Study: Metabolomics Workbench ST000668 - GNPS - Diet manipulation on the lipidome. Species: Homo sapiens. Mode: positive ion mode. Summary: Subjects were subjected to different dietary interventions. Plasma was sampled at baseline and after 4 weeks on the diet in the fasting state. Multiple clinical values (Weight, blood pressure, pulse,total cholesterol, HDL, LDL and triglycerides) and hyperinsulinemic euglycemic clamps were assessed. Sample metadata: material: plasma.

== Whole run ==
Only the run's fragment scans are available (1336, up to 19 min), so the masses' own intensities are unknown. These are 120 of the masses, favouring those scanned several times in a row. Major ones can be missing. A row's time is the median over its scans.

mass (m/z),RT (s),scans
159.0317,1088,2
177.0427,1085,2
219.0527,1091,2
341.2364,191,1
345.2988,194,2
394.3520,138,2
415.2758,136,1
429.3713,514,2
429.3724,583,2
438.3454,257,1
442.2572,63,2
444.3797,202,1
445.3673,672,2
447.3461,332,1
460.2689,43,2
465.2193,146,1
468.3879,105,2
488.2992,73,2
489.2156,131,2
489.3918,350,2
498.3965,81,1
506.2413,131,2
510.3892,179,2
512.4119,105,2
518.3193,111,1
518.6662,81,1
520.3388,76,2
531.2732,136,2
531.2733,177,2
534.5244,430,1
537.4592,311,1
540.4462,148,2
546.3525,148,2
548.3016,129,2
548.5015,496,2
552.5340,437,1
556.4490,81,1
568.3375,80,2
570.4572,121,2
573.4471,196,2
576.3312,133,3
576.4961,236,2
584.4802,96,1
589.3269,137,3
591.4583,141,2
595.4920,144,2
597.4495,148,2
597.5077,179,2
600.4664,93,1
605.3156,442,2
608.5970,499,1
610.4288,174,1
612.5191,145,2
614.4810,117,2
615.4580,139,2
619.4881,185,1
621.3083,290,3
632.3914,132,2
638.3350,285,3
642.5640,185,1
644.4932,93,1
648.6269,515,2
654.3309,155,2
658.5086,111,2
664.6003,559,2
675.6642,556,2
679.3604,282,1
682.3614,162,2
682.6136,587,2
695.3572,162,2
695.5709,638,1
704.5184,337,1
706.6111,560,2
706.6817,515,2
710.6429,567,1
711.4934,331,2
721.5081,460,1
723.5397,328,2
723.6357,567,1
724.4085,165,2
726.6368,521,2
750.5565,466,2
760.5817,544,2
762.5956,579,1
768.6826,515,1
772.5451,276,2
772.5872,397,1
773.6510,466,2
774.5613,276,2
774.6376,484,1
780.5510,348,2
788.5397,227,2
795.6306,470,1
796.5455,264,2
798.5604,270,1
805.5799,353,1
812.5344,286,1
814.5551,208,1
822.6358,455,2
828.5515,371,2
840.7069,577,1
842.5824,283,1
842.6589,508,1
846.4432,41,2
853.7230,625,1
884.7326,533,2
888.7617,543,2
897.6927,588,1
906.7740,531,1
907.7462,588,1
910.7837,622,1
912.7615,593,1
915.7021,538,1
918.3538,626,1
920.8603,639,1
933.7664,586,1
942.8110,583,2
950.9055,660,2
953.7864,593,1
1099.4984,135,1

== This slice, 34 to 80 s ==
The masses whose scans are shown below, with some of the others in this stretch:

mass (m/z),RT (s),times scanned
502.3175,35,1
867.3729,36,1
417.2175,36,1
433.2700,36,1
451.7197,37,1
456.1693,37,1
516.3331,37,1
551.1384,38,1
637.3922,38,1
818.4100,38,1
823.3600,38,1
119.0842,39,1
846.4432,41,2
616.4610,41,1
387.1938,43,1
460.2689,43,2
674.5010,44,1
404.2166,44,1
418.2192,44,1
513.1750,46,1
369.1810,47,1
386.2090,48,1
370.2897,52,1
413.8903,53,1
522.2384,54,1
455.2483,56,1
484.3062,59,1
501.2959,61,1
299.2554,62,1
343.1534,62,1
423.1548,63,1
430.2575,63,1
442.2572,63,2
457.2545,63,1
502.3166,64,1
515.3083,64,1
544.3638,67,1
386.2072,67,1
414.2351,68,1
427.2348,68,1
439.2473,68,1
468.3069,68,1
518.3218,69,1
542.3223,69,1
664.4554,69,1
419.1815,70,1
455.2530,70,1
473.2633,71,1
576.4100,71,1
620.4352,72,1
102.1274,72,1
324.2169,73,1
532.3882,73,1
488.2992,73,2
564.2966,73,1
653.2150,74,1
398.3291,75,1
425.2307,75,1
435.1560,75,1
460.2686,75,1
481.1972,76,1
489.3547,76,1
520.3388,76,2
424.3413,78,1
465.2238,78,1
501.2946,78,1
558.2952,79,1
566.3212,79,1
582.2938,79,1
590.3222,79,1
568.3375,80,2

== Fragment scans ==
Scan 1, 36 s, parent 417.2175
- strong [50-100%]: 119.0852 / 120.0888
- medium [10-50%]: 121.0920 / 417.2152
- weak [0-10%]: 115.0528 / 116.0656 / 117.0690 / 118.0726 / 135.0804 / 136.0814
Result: Fragments with one fitting formula: 119.0852 C9H11+, 117.0690 C9H9+. Candidate ion formulas, none certain: C26H29N2O3+, score 0.49. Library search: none.

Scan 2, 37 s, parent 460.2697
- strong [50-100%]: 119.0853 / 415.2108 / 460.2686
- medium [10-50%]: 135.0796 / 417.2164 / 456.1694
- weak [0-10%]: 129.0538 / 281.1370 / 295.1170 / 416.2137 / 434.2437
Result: Best ion formula, uncertain: C26H38NO6+.
Peaks:
  119.0853: C9H11+
  135.0796: C9H11O+
  281.1370: C15H21O5+ loss of C11H17NO
  415.2108: C24H31O6+ loss of C2H7N
  460.2686: C26H38NO6+ (precursor)

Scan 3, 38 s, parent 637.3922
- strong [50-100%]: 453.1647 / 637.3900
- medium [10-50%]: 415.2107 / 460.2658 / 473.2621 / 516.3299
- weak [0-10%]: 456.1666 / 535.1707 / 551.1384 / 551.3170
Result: Best ion formula, uncertain: C30H62KO11+. Another ion of the same compound would help confirm this. Much of the strong signal is not assigned to this ion.

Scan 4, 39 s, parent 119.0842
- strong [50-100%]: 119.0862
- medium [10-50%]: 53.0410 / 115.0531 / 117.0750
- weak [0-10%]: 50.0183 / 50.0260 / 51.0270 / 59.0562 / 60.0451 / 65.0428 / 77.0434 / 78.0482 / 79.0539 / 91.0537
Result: Mass differences fit C2H4 to 91.0537. Fragments with one fitting formula: 91.0537 C7H7+, 79.0539 C6H7+. Possible markers: 91.0537 (benzyl or tropylium). Formula: undetermined. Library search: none.

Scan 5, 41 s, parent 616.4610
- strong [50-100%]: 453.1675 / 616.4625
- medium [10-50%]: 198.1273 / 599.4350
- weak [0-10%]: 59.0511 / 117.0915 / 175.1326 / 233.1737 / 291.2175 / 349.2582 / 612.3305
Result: Best ion formula, uncertain: C30H66NO11+.

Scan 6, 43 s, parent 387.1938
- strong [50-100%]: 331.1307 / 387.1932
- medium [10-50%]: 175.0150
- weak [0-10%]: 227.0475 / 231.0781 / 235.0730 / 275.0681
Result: Mass differences fit C4H8 to 331.1307. Candidate ion formulas, none certain: C19H32O6P+, score 0.12. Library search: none.

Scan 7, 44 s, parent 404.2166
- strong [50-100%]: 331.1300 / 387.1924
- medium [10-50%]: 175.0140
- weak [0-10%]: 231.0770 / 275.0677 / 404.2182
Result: Candidate ion formulas, none certain: C21H30N3O5+, score 0.62. Assuming C21H30N3O5+: peaks explained: 387.1924 C21H27N2O5+, 331.1300 C17H19N2O5+, 275.0677 C13H11N2O5+, 231.0770 C12H11N2O3+. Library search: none.

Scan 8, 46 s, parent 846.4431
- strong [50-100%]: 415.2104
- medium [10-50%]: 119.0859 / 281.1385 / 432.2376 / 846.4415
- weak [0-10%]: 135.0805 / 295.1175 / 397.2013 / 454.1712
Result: Best ion formula, uncertain: C48H64NO12+. Another ion of the same compound would help confirm this.
Peaks:
  119.0859: C9H11+
  281.1385: C15H21O5+
  415.2104: C24H31O6+
  432.2376: C24H34NO6+
  846.4415: C48H64NO12+ (precursor)

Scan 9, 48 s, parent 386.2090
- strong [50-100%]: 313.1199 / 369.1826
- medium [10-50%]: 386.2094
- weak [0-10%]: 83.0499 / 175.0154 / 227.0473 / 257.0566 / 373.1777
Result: Best ion formula, uncertain: C19H33NO5P+.
Peaks:
  175.0154: C6H8O4P+
  257.0566: C11H14O5P+ loss of C8H19N
  313.1199: C15H22O5P+ loss of C4H11N
  369.1826: C19H30O5P+ loss of NH3
  386.2094: C19H33NO5P+ (precursor)

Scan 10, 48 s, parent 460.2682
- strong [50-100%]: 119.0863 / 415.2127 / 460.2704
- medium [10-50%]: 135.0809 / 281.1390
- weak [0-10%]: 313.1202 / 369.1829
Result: Best ion formula, uncertain: C26H38NO6+.
Peaks:
  119.0863: C9H11+
  135.0809: C9H11O+
  281.1390: C15H21O5+ loss of C11H17NO
  415.2127: C24H31O6+ loss of C2H7N
  460.2704: C26H38NO6+ (precursor)

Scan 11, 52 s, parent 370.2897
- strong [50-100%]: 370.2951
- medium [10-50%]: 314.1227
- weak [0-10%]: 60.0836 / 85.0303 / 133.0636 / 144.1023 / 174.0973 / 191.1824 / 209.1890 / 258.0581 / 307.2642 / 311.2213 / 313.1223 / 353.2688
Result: Fragments with one fitting formula: 144.1023 C7H14NO2+. Formula: undetermined. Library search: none.

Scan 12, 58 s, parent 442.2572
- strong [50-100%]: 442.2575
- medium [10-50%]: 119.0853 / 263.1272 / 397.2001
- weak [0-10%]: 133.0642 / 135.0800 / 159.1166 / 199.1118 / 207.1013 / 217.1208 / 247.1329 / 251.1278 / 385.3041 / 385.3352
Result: Best ion formula, uncertain: C26H36NO5+.
Peaks:
  119.0853: C9H11+
  133.0642: C9H9O+
  135.0800: C9H11O+
  159.1166: C12H15+
  199.1118: C14H15O+
  217.1208: C14H17O2+
  247.1329: C15H19O3+ loss of C11H17NO2
  251.1278: C14H19O4+ loss of C12H17NO
  263.1272: C15H19O4+ loss of C11H17NO
  397.2001: C24H29O5+ loss of C2H7N
  442.2575: C26H36NO5+ (precursor)

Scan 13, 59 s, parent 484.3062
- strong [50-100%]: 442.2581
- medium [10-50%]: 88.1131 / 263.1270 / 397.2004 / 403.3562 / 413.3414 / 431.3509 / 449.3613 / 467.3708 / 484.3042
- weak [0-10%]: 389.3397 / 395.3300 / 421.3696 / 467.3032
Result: Mass differences fit C3H6 to 442.2581. Candidate ion formulas, none certain: C29H42NO5+, score 0.21. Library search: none.

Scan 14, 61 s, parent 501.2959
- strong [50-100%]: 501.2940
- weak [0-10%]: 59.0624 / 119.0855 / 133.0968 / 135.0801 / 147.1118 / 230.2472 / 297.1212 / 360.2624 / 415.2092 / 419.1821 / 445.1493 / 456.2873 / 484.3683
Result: Fragments with one fitting formula: 147.1118 C6H15N2O2+, 133.0968 C5H13N2O2+, 119.0855 C9H11+. Formula: undetermined. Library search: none.

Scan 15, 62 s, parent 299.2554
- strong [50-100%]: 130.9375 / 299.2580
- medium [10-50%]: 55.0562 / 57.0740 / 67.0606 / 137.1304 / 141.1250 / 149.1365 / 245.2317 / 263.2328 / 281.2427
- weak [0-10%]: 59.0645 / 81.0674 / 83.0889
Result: Mass differences fit 2 H2O to 263.2328. Formula: undetermined. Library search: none.

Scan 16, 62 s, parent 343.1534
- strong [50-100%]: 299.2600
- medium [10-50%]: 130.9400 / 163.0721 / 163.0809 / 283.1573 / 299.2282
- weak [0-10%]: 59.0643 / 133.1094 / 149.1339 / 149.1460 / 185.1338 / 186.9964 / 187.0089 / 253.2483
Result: Ion formula C20H23O5+; adduct and structure open. This scan alone may not settle the call. Much of the strong signal is not assigned to this ion.

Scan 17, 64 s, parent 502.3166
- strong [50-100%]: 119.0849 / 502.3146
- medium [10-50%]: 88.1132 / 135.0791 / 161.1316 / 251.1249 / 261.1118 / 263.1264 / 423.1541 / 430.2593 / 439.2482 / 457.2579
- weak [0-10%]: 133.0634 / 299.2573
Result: Mass differences fit C2H7N to 457.2579. Fragments with one fitting formula: 161.1316 C12H17+, 119.0849 C9H11+. Formula: undetermined. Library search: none.

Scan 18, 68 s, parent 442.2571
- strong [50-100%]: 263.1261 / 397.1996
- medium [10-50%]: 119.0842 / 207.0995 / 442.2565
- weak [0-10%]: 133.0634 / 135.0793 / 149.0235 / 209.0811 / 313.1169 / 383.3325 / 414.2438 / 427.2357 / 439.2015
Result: Best ion formula, uncertain: C26H36NO5+.
Peaks:
  135.0793: C9H11O+
  149.0235: C8H5O3+
  263.1261: C15H19O4+ loss of C11H17NO
  397.1996: C24H29O5+ loss of C2H7N
  442.2565: C26H36NO5+ (precursor)

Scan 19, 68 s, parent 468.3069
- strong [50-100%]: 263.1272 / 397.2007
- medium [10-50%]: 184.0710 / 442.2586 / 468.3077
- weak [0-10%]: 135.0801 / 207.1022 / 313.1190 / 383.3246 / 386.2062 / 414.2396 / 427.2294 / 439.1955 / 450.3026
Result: Ion formula C22H47NO7P+; adduct and structure open. This scan alone may not settle the call. Much of the strong signal is not assigned to this ion.

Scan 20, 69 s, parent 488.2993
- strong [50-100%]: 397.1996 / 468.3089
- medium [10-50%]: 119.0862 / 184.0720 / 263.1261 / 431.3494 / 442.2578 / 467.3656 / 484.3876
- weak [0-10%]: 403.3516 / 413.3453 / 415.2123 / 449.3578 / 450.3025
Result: Mass differences fit C2H6O to 442.2578. Fragments with one fitting formula: 119.0862 C9H11+. Formula: undetermined. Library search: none.

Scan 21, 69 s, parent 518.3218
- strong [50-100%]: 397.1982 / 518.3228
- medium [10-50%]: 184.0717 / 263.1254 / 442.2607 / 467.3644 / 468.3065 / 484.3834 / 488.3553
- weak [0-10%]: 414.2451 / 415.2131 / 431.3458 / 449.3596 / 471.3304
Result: lysophosphatidylcholine; LPC 18:3; C26H48NO7P; [M+H]+.
Peaks:
  415.2131: C20H34NO6P+•
  468.3065: C22H47NO7P+ loss of C4H2
  518.3228: C26H49NO7P+ (precursor)

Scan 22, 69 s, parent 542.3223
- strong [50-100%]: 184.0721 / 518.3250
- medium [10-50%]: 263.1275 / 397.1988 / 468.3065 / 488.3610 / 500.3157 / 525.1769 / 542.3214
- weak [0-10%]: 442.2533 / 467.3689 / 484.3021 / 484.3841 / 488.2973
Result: A weak lead: LPC 18:2, C26H50NO7P, [M+Na]+. Another ion of the same compound would help confirm this.
Peaks:
  263.1275: C15H19O4+
  468.3065: C22H47NO7P+ loss of C4H3Na
  500.3157: C26H47NO6P+
  518.3250: C26H49NO7P+ loss of HNa
  542.3214: C26H50NNaO7P+ (precursor)

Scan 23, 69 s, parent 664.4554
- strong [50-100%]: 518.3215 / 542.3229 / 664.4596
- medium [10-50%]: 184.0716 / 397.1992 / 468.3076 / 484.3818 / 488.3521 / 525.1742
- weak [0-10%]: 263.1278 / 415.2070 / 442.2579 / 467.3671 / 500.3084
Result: Candidate ion formulas, none certain: C34H67NO9P+, score 0.28. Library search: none.

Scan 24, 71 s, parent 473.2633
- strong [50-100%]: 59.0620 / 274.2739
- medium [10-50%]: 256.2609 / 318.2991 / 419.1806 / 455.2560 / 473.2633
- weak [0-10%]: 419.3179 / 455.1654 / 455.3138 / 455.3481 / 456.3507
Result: Best ion formula, uncertain: C22H43NaO7P+. Another ion of the same compound would help confirm this. Much of the strong signal is not assigned to this ion.

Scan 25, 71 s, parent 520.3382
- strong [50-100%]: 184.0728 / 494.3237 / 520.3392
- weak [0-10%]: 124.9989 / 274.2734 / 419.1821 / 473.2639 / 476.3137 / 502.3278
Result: Probably LPC 18:2, C26H50NO7P, as [M+H]+.
Peaks:
  184.0728: C5H15NO4P+
  274.2734: C16H36NO2+
  494.3237: C24H49NO7P+ loss of C2H2
  520.3392: C26H51NO7P+ (precursor)

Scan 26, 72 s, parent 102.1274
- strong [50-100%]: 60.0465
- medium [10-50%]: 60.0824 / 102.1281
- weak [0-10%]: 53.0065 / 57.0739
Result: Best ion formula, uncertain: C6H16N+. Much of the strong signal is not assigned to this ion.

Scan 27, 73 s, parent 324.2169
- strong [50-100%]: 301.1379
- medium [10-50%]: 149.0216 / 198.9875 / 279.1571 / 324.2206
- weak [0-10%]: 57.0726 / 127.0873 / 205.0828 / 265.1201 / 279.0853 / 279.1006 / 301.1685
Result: Best ion formula, uncertain: C18H30NO4+. This scan alone may not settle the call. Much of the strong signal is not assigned to this ion.

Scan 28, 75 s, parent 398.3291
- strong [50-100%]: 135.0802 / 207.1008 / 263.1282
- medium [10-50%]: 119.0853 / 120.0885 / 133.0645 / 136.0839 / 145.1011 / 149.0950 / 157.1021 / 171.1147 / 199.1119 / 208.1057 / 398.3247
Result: Best ion formula, uncertain: C23H44NO4+.
Peaks:
  119.0853: C9H11+
  133.0645: C9H9O+
  135.0802: C9H11O+
  145.1011: C11H13+
  149.0950: C10H13O+
  199.1119: C14H15O+
  207.1008: C12H15O3+
  398.3247: C23H44NO4+ (precursor)

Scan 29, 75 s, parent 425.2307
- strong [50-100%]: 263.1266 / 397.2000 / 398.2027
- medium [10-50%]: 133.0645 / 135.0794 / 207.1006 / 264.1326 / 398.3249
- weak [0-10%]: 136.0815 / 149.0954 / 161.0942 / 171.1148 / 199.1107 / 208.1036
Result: Mass differences fit C2H4 to 397.2000. Formula: undetermined. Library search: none.

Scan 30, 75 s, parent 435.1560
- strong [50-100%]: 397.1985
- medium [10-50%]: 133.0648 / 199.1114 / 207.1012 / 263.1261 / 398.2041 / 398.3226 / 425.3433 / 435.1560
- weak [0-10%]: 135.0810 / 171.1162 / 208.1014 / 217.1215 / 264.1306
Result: Fragments with one fitting formula: 171.1162 C13H15+, 135.0810 C9H11O+. Formula: undetermined. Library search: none.

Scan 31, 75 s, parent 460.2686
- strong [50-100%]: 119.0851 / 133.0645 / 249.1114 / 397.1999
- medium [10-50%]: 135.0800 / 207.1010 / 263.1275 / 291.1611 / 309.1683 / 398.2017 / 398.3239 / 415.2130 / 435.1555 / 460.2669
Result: Best ion formula, uncertain: C26H38NO6+.
Peaks:
  119.0851: C9H11+
  133.0645: C9H9O+
  135.0800: C9H11O+
  207.1010: C12H15O3+
  249.1114: C14H17O4+
  263.1275: C15H19O4+ loss of C11H19NO2
  309.1683: C17H25O5+ loss of C9H13NO
  397.1999: C24H29O5+
  415.2130: C24H31O6+ loss of C2H7N
  460.2669: C26H38NO6+ (precursor)

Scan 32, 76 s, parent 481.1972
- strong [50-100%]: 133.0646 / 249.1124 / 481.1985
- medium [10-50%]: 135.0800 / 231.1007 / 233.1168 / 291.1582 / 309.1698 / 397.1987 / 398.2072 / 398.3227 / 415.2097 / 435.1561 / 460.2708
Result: Best ion formula, uncertain: C26H34KO6+. Another ion of the same compound would help confirm this.
Peaks:
  133.0646: C9H9O+
  135.0800: C9H11O+
  231.1007: C14H15O3+
  233.1168: C14H17O3+
  249.1124: C14H17O4+
  291.1582: C17H23O4+ loss of C9H11KO2
  309.1698: C17H25O5+ loss of C9H9KO
  397.1987: C24H29O5+ loss of C2H5KO
  398.2072: C24H30O5+•
  415.2097: C24H31O6+ loss of C2H3K
  435.1561: C24H28KO5+ loss of C2H6O
  481.1985: C26H34KO6+ (precursor)

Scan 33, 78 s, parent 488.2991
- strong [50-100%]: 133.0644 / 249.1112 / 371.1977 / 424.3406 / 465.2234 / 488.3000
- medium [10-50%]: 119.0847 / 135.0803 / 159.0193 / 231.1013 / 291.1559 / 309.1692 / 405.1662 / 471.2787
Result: Best ion formula, uncertain: C28H42NO6+.
Peaks:
  119.0847: C9H11+
  133.0644: C9H9O+
  135.0803: C9H11O+
  231.1013: C14H15O3+
  249.1112: C14H17O4+
  309.1692: C17H25O5+ loss of C11H17NO
  371.1977: C26H27O2+
  488.3000: C28H42NO6+ (precursor)

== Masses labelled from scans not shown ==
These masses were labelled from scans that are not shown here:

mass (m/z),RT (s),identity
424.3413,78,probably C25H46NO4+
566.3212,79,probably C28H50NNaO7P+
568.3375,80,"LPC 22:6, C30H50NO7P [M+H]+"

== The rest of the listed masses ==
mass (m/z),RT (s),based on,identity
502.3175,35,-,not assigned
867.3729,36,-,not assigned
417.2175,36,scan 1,not assigned
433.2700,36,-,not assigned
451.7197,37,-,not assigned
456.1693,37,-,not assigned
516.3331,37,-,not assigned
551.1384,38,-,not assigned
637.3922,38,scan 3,tentatively C30H62KO11+ (the spectrum may be mixed)
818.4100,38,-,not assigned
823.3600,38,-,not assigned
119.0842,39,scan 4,not assigned
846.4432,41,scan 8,tentatively C48H64NO12+
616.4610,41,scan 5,tentatively C30H66NO11+
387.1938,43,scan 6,not assigned
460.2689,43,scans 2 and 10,tentatively C26H38NO6+
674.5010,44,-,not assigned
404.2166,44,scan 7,not assigned
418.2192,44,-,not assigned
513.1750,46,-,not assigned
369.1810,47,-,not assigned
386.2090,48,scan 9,tentatively C19H33NO5P+
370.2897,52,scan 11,not assigned
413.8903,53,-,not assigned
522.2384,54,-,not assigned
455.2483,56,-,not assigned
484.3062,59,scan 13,not assigned
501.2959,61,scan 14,not assigned
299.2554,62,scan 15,not assigned
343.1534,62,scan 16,probably C20H23O5+ (the spectrum may be mixed)
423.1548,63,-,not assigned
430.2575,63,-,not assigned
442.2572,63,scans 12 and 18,tentatively C26H36NO5+
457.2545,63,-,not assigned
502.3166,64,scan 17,not assigned
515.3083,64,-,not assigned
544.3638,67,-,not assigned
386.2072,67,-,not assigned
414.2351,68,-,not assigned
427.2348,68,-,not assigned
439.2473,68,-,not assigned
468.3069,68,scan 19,probably C22H47NO7P+ (the spectrum may be mixed)
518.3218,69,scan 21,"LPC 18:3, C26H48NO7P [M+H]+"
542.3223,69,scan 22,"tentatively LPC 18:2, C26H50NO7P [M+Na]+"
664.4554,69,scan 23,not assigned
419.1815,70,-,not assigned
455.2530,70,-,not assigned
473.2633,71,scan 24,tentatively C22H43NaO7P+ (the spectrum may be mixed)
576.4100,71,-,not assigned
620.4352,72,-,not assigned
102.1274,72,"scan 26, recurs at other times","tentatively C6H16N+ (the spectrum may be mixed) (perhaps background, or a peak's tail)"
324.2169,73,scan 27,tentatively C18H30NO4+ (the spectrum may be mixed)
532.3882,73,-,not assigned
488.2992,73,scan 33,tentatively C28H42NO6+
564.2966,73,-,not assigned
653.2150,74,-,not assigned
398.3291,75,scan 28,tentatively C23H44NO4+
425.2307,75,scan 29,not assigned
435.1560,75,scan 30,not assigned
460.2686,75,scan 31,tentatively C26H38NO6+
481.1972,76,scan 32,tentatively C26H34KO6+
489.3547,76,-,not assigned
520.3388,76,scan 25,"likely LPC 18:2, C26H50NO7P [M+H]+"
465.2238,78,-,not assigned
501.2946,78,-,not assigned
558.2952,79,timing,probably [M+K]+ of the molecule that gives 520.3388 (likely LPC 18:2)
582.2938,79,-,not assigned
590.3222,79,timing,probably [M+Na]+ of the molecule that gives 568.3375 (LPC 22:6)

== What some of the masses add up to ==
- At 76 s, 2 masses probably come from one molecule, likely LPC 18:2 (C26H50NO7P): 520.3388 [M+H]+ and 558.2952 [M+K]+.
- At 80 s, 2 masses probably come from one molecule, LPC 22:6 (C30H50NO7P): 568.3375 [M+H]+ and 590.3222 [M+Na]+.